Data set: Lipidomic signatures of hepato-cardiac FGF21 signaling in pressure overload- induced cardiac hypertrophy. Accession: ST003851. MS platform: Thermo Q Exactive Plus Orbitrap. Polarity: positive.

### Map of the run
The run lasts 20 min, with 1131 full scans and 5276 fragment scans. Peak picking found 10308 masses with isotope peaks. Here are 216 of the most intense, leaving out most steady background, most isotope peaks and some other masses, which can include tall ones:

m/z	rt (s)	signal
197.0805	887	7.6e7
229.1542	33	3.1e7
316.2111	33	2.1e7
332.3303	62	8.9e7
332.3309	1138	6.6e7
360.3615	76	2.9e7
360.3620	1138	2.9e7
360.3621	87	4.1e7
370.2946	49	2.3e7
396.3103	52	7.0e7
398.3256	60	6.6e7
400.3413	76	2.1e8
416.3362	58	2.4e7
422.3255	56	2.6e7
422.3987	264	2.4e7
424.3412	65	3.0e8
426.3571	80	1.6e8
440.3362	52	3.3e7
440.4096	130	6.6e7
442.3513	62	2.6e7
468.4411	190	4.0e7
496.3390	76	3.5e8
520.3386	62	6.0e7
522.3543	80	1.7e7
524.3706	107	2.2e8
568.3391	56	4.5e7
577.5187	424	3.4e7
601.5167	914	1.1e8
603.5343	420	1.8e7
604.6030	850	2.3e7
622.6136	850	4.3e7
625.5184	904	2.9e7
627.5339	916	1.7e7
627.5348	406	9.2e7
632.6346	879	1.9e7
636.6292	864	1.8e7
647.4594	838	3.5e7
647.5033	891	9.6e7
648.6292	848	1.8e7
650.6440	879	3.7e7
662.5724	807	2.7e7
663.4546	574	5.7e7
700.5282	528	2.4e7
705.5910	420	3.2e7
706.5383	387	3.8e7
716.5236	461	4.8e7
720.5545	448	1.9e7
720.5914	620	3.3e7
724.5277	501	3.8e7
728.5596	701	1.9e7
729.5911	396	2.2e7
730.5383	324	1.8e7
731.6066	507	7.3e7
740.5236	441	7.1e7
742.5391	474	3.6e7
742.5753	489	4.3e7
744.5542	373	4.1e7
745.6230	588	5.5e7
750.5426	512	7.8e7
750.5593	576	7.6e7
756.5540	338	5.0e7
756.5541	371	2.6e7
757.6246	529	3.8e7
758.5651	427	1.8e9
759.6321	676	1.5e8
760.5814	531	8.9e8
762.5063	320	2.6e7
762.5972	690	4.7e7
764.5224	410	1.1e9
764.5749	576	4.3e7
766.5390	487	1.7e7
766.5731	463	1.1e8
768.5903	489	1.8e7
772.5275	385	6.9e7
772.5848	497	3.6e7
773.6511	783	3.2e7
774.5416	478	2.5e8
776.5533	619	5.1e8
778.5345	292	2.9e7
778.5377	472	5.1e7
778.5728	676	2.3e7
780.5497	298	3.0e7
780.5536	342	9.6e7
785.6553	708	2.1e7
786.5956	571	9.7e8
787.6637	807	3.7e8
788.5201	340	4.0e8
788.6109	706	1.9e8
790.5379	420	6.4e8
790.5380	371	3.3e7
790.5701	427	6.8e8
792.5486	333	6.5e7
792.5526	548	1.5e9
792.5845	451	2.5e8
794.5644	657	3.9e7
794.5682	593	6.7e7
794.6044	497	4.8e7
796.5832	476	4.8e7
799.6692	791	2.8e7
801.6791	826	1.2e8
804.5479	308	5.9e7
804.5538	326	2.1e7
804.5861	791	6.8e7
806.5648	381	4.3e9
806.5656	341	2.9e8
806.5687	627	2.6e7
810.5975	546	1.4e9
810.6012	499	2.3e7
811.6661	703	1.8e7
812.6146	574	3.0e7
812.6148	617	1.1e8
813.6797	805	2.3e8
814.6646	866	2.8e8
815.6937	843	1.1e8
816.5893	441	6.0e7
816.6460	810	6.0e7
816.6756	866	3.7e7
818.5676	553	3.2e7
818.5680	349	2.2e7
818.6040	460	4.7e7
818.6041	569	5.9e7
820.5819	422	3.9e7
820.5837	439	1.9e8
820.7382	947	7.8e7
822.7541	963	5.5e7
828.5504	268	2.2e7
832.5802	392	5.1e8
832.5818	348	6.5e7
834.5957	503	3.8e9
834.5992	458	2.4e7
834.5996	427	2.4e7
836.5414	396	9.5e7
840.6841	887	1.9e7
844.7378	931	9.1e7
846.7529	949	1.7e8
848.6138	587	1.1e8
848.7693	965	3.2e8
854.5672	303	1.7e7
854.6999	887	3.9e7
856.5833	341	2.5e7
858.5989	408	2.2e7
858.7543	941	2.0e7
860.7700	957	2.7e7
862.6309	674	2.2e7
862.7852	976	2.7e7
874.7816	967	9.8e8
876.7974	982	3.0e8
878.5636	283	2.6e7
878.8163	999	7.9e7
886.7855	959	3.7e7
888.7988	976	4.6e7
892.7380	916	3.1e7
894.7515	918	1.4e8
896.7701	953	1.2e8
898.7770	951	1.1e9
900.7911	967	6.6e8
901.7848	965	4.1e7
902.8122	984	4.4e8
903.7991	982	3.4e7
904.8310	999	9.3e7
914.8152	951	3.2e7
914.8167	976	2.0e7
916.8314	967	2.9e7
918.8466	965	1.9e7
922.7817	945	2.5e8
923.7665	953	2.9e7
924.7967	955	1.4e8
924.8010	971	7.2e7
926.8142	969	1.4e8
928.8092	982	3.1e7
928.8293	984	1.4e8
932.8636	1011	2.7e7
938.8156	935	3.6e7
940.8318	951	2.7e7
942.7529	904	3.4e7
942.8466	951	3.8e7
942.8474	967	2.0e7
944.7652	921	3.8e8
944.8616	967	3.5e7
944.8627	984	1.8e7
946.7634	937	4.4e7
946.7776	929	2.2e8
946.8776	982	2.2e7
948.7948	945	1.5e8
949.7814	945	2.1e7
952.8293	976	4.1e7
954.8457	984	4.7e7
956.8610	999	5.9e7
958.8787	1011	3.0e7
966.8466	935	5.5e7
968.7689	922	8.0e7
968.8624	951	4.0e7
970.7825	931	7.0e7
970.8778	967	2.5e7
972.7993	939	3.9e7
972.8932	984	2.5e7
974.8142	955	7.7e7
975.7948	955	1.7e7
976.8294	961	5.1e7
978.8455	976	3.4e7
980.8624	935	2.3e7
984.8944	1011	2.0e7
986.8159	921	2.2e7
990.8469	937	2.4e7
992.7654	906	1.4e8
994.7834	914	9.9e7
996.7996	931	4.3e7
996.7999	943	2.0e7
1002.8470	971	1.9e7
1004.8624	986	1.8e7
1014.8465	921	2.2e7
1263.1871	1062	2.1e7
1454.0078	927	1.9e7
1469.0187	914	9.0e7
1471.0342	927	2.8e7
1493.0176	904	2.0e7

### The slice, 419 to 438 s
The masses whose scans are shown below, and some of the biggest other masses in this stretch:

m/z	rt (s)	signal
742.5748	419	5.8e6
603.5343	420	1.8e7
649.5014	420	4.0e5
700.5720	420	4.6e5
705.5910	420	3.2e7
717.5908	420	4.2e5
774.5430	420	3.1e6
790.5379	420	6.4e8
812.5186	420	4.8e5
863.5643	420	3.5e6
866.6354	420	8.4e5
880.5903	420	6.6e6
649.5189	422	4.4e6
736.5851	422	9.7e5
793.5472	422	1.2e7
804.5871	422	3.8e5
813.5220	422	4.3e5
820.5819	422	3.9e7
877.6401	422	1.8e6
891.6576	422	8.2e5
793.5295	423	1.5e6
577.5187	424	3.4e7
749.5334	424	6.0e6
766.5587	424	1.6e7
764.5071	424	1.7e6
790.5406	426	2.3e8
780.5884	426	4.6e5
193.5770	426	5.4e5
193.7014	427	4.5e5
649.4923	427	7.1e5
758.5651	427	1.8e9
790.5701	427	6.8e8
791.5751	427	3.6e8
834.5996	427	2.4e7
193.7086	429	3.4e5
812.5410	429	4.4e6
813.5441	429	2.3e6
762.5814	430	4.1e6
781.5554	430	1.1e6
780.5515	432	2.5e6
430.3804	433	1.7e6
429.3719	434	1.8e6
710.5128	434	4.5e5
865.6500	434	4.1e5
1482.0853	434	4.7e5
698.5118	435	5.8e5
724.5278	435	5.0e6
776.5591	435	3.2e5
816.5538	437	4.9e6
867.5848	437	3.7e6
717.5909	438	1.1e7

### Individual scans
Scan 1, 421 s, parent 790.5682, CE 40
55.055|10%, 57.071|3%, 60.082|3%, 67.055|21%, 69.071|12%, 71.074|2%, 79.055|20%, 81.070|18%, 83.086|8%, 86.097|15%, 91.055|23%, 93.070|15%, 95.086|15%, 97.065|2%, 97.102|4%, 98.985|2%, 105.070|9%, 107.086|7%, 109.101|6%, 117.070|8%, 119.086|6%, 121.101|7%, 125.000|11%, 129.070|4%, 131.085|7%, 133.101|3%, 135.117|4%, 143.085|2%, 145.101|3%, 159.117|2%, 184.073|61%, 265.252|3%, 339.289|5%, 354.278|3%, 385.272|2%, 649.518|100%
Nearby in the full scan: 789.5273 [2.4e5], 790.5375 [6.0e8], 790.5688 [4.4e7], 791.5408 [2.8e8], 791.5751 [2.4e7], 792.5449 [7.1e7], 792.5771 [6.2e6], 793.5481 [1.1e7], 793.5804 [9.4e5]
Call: Tentatively the lipid PC O-36:4 (C44H82NO7P, [M+Na]+). This ion alone may not settle the call. The spectrum may be mixed.
Fragment ions: 135.117 C10H15+; 131.085 C10H11+; 121.101 C9H13+; 119.086 C9H11+; 117.070 C9H9+; 109.101 C8H13+; 107.086 C8H11+; 105.070 C8H9+; 97.102 C7H13+; 95.086 C7H11+; 93.070 C7H9+; 91.055 C7H7+; 86.097 C5H12N+; 83.086 C6H11+; 81.070 C6H9+; 79.055 C6H7+; 69.071 C5H9+; 67.055 C5H7+; 55.055 C4H7+

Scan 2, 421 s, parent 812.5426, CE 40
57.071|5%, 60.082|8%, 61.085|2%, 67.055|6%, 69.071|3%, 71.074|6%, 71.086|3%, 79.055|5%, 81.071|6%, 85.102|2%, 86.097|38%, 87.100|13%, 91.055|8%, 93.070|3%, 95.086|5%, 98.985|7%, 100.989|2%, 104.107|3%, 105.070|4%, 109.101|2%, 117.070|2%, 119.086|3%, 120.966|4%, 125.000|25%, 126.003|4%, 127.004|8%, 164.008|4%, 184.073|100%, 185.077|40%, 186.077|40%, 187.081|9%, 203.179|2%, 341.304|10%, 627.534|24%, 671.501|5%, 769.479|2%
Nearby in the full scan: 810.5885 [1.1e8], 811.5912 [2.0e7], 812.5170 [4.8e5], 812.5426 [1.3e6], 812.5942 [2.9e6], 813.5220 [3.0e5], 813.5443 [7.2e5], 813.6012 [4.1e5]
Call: Ion formula C44H79NO10P+; adduct and structure open. Class: Glycerophospholipids.
Fragment ions: 671.501 C38H72O7P+; 627.534 C41H71O4+; 186.077 C8H12NO4+; 184.073 C5H15NO4P+; 125.000 C2H6O4P+; 98.985 H4O4P+; 95.086 C7H11+; 91.055 C7H7+; 86.097 C5H12N+; 81.071 C6H9+; 79.055 C6H7+; 67.055 C5H7+; 60.082 C3H10N+; 57.071 C4H9+

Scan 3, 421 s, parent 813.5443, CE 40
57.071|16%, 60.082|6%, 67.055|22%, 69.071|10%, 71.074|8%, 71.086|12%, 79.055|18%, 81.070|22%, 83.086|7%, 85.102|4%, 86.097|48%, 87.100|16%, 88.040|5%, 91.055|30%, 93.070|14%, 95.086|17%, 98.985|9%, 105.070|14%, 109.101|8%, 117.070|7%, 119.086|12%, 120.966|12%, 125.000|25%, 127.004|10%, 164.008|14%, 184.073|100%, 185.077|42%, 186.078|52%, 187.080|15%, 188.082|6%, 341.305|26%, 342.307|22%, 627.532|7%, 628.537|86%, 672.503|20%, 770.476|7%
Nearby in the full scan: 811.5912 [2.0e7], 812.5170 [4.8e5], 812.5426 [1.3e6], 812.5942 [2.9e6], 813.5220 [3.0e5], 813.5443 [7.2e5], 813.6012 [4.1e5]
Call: Likely the lipid PS 38:4 (C44H78NO10P, [M+H]+). What was isolated is the M+1 isotope of that ion.

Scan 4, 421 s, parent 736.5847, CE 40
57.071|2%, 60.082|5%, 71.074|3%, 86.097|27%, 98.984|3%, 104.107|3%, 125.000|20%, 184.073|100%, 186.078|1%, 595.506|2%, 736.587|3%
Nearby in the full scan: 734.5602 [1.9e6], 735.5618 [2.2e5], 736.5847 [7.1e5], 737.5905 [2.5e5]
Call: Tentatively the lipid PC O-32:0;O (C40H82NO8P, [M+H]+).
Fragment ions: 736.587 precursor; 184.073 C5H15NO4P+; 125.000 C2H6O4P+; 86.097 C5H12N+; 60.082 C3H10N+

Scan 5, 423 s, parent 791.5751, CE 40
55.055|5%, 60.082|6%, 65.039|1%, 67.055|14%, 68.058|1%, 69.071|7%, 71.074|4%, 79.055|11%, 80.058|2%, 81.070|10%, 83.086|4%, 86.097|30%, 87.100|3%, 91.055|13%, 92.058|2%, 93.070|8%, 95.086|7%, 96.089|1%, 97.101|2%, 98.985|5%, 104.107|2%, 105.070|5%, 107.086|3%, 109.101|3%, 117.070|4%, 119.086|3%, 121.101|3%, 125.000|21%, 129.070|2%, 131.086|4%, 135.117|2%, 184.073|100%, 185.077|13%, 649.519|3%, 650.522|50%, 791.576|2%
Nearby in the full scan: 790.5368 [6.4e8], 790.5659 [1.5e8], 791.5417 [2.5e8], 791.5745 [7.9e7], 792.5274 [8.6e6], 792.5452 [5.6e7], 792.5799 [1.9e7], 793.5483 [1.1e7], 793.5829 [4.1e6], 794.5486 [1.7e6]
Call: Likely the lipid PC O-38:7 (C46H80NO7P, [M+H]+). What was isolated is the M+1 isotope of that ion. The spectrum may be mixed.

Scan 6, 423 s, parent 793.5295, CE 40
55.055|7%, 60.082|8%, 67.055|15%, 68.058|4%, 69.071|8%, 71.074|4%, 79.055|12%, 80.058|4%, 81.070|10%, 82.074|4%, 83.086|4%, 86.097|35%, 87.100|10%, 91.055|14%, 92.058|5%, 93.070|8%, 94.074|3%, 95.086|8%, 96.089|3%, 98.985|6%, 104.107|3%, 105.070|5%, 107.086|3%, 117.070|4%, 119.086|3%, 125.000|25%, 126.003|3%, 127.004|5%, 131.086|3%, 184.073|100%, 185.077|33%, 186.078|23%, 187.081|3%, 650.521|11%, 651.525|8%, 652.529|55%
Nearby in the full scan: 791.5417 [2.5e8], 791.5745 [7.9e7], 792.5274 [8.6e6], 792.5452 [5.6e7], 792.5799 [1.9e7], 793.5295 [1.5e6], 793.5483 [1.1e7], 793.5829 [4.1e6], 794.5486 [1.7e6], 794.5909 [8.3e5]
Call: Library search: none. No confident formula. By mass alone: 105.070 C8H9+, 95.086 C7H11+, 93.070 C7H9+, 91.055 C7H7+, 86.097 C5H12N+, 81.070 C6H9+, 79.055 C6H7+, 69.071 C5H9+, 67.055 C5H7+, 60.082 C3H10N+, 55.055 C4H7+. The spectrum may be mixed.

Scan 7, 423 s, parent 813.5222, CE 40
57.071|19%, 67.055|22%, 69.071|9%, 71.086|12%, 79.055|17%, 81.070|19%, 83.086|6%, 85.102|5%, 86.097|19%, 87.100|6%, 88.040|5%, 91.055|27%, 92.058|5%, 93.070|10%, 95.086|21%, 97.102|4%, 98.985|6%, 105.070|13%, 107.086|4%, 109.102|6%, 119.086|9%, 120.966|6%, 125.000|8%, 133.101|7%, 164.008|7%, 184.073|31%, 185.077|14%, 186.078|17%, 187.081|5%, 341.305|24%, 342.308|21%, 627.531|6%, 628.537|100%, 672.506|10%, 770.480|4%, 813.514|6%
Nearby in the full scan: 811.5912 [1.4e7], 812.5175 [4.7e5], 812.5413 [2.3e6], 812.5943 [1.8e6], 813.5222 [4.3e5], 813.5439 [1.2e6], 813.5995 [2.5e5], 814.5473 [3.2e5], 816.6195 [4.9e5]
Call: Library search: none. No confident formula. By mass alone: 133.101 C10H13+, 119.086 C9H11+, 109.102 C8H13+, 105.070 C8H9+, 95.086 C7H11+, 93.070 C7H9+, 91.055 C7H7+, 86.097 C5H12N+, 85.102 C6H13+, 83.086 C6H11+, 81.070 C6H9+, 79.055 C6H7+, 71.086 C5H11+, 69.071 C5H9+, 67.055 C5H7+, 57.071 C4H9+. Often a marker: 91.055 (benzyl or tropylium); isomers are possible. The spectrum may be mixed.

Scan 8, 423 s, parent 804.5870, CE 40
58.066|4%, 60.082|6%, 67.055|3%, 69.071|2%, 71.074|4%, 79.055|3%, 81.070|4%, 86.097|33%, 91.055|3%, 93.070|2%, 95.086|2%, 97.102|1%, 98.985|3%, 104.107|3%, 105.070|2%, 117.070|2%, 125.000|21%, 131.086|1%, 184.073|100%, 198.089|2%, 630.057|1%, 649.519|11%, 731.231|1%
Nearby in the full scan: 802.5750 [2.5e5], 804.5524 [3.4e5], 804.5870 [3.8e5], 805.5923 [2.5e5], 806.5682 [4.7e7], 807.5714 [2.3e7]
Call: Ion formula probably C47H83NO7P+.
Fragment ions: 184.073 C5H15NO4P+; 125.000 C2H6O4P+; 86.097 C5H12N+; 60.082 C3H10N+

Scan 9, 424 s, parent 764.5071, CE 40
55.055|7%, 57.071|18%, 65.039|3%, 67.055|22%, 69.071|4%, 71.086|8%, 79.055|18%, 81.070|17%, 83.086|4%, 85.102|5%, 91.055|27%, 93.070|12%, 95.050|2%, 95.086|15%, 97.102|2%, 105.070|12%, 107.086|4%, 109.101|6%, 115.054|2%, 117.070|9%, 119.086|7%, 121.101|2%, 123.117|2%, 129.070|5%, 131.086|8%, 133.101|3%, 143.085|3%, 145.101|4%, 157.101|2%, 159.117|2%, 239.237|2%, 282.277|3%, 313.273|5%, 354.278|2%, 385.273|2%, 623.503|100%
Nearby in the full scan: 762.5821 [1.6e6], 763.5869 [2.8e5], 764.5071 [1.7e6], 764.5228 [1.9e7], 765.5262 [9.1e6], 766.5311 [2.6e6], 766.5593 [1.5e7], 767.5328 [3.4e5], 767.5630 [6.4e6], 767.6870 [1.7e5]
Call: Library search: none. No confident formula. By mass alone: 131.086 C10H11+, 119.086 C9H11+, 117.070 C9H9+, 109.101 C8H13+, 105.070 C8H9+, 95.086 C7H11+, 93.070 C7H9+, 91.055 C7H7+, 81.070 C6H9+, 79.055 C6H7+, 71.086 C5H11+, 67.055 C5H7+, 57.071 C4H9+, 55.055 C4H7+. Often a marker: 91.055 (benzyl or tropylium); isomers are possible. The spectrum may be mixed.

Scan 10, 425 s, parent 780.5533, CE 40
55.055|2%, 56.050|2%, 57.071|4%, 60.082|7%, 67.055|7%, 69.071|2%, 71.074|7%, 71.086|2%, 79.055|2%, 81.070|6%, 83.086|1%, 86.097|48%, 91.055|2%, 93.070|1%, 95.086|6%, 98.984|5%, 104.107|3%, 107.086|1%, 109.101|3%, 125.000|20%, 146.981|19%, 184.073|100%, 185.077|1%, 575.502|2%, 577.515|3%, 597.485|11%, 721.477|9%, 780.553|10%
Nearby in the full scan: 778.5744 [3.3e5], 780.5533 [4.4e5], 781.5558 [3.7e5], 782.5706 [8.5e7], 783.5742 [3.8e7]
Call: Ion formula C42H80NNaO8P+; adduct and structure open. Class: Glycerophospholipids. This ion alone may not settle the call.
Fragment ions: 780.553 precursor; 721.477 C39H71NaO8P+ (C3H9N lost); 146.981 C2H5NaO4P+; 95.086 C7H11+; 86.097 C5H12N+; 81.070 C6H9+; 67.055 C5H7+; 60.082 C3H10N+

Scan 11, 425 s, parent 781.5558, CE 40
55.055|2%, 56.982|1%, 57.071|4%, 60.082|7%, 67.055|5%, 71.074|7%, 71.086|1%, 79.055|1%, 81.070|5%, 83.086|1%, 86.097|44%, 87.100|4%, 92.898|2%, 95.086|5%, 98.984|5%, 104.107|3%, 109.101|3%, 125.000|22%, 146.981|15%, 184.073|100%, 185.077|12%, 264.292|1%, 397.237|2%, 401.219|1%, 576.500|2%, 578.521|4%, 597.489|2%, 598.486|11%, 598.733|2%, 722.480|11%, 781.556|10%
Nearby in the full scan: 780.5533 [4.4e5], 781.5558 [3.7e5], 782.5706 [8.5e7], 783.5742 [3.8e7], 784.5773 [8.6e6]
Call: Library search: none. No confident formula. By mass alone: 86.097 C5H12N+, 81.070 C6H9+, 60.082 C3H10N+.

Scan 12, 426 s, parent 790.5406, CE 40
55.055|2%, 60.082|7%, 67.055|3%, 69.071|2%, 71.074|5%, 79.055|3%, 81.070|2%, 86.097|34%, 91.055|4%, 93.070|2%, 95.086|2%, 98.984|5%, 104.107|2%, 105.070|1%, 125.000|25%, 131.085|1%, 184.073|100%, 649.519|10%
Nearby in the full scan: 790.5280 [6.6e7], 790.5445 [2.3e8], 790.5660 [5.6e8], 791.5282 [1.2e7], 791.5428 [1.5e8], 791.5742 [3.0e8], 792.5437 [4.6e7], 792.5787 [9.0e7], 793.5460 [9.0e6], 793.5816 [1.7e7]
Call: Ion formula probably C45H77NO8P+. Class: Glycerophospholipids. The spectrum may be mixed.
Fragment ions: 184.073 C5H15NO4P+; 125.000 C2H6O4P+; 98.984 H4O4P+; 86.097 C5H12N+; 60.082 C3H10N+

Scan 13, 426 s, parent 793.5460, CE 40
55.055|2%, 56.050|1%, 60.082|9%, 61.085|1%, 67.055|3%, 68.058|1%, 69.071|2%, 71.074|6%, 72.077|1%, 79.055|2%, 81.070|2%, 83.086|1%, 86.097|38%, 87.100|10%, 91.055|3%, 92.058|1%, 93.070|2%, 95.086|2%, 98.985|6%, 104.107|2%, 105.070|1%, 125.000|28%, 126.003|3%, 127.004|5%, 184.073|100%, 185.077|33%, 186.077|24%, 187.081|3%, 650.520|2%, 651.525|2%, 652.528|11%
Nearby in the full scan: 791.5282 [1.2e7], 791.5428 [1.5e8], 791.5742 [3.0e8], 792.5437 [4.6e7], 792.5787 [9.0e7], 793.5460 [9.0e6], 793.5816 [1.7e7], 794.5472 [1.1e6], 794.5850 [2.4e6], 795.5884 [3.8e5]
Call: Ion formula probably C44H78N2O8P+. This ion alone may not settle the call. The spectrum may be mixed.
Fragment ions: 184.073 C5H15NO4P+; 125.000 C2H6O4P+; 98.985 H4O4P+; 86.097 C5H12N+; 60.082 C3H10N+

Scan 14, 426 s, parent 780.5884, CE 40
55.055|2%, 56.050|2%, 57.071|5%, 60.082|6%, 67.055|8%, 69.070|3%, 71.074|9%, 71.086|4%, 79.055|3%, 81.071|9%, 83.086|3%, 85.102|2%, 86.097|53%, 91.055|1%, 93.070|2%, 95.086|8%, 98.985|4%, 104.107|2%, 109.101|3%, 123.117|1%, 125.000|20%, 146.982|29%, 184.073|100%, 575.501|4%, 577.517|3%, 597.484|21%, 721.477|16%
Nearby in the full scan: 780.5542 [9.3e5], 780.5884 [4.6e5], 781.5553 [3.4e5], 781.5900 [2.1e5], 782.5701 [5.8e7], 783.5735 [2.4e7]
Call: Likely formula C45H82NO7P ([M+H]+, ion C45H83NO7P+). Class: Glycerophospholipids. The spectrum may be mixed.
Fragment ions: 597.484 C32H70O7P+; 184.073 C5H15NO4P+; 125.000 C2H6O4P+; 95.086 C7H11+; 86.097 C5H12N+; 81.071 C6H9+; 67.055 C5H7+; 60.082 C3H10N+; 57.071 C4H9+

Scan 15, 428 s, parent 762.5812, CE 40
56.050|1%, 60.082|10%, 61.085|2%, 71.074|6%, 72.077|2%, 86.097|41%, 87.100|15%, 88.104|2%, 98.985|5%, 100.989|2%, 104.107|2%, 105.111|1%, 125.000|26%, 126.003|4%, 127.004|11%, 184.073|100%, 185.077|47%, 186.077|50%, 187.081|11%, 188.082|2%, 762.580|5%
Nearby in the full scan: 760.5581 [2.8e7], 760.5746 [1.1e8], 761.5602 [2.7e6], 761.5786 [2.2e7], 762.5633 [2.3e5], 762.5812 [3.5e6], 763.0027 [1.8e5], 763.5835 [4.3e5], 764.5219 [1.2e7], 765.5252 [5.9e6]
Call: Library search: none. No confident formula. By mass alone: 86.097 C5H12N+, 60.082 C3H10N+.

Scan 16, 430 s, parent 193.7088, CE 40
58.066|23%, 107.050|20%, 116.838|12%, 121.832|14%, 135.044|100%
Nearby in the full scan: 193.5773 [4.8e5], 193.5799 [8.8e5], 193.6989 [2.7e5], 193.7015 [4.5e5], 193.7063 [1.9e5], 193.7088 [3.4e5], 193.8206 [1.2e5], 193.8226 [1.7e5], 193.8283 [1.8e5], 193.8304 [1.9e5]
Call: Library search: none. No confident formula. The spectrum may be mixed.

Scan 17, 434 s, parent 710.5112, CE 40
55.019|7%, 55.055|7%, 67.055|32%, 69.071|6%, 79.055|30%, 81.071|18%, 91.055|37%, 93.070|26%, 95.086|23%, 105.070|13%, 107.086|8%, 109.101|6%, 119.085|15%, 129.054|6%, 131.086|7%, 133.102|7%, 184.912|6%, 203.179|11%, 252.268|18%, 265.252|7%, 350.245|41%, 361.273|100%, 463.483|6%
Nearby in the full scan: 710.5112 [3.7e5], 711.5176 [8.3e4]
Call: Ion formula C40H73NO7P+; adduct and structure open. Class: Glycerophospholipids.
Fragment ions: 361.273 C23H37O3+; 350.245 C17H37NO4P+; 203.179 C15H23+; 133.102 C10H13+; 131.086 C10H11+; 129.054 C6H9O3+; 119.085 C9H11+; 109.101 C8H13+; 107.086 C8H11+; 105.070 C8H9+; 95.086 C7H11+; 93.070 C7H9+; 91.055 C7H7+; 81.071 C6H9+; 79.055 C6H7+; 69.071 C5H9+; 67.055 C5H7+; 55.055 C4H7+; 55.019 C3H3O+

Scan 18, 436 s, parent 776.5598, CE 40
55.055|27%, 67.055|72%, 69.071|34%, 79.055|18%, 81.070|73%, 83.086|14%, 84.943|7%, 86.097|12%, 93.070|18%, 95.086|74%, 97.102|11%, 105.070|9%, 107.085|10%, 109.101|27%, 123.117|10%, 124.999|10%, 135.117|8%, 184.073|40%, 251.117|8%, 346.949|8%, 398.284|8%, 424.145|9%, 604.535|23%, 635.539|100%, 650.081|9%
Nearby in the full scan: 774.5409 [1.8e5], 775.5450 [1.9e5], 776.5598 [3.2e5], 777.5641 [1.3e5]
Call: Ion formula probably C45H79NO7P+. This spectrum alone may not be enough to confirm it.
Fragment ions: 135.117 C10H15+; 124.999 C2H6O4P+; 123.117 C9H15+; 109.101 C8H13+; 107.085 C8H11+; 105.070 C8H9+; 97.102 C7H13+; 95.086 C7H11+; 93.070 C7H9+; 86.097 C5H12N+; 83.086 C6H11+; 81.070 C6H9+; 79.055 C6H7+; 69.071 C5H9+; 67.055 C5H7+; 55.055 C4H7+

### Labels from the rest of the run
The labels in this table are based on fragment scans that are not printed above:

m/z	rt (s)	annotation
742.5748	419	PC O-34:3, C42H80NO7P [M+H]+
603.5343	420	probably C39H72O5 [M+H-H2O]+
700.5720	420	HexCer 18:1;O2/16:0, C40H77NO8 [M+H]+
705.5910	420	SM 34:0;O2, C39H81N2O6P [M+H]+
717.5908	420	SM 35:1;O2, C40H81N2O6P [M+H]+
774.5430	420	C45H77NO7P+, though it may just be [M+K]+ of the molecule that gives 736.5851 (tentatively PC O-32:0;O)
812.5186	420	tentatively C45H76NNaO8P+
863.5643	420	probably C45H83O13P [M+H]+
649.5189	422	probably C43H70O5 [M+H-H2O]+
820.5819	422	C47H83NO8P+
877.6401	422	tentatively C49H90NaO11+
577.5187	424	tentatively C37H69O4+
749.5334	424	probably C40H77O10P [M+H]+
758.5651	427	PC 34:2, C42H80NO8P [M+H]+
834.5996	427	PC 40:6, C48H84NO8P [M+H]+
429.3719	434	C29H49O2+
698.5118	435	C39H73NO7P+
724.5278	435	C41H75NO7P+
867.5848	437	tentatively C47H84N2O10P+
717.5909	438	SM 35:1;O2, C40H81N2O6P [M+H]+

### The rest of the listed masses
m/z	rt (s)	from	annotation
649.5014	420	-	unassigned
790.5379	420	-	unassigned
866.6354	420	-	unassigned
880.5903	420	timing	probably [M+NH4]+ of the molecule that gives 863.5643 (C45H83O13P)
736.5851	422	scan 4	tentatively PC O-32:0;O, C40H82NO8P [M+H]+
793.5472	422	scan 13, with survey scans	probably an isotope peak of 790.5379, and not the ion that its scan alone suggests
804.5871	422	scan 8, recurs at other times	tentatively C47H83NO7P+ (perhaps background, or a peak's tail)
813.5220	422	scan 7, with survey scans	probably an isotope peak of 812.5186
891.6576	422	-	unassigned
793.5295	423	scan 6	unassigned
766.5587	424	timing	probably [M+NH4]+ of the molecule that gives 749.5334 (C40H77O10P)
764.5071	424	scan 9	unassigned
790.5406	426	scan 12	tentatively C45H77NO8P+ (the spectrum may be mixed)
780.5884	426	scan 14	probably C45H82NO7P [M+H]+ (the spectrum may be mixed)
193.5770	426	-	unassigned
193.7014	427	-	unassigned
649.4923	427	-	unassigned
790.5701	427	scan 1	tentatively PC O-36:4, C44H82NO7P [M+Na]+ (the spectrum may be mixed)
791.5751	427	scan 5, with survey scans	probably an isotope peak of 790.5701
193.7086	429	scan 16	unassigned
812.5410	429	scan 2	C44H79NO10P+
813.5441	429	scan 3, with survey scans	probably an isotope peak of 812.5410
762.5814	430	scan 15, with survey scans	probably an isotope peak of 758.5651
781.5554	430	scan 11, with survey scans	probably an isotope peak of 780.5515
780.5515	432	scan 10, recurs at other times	probably C42H80NNaO8P+ (perhaps background, or a peak's tail)
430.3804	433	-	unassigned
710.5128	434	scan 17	C40H73NO7P+
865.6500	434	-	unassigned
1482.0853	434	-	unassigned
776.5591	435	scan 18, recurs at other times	tentatively C45H79NO7P+ (perhaps background, or a peak's tail)
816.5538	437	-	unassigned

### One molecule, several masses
- At 420 s, 2 masses probably come from one molecule, C45H83O13P: 863.5643 [M+H]+ and 880.5903 [M+NH4]+.
- At 424 s, 2 masses probably come from one molecule, C40H77O10P: 749.5334 [M+H]+ and 766.5587 [M+NH4]+.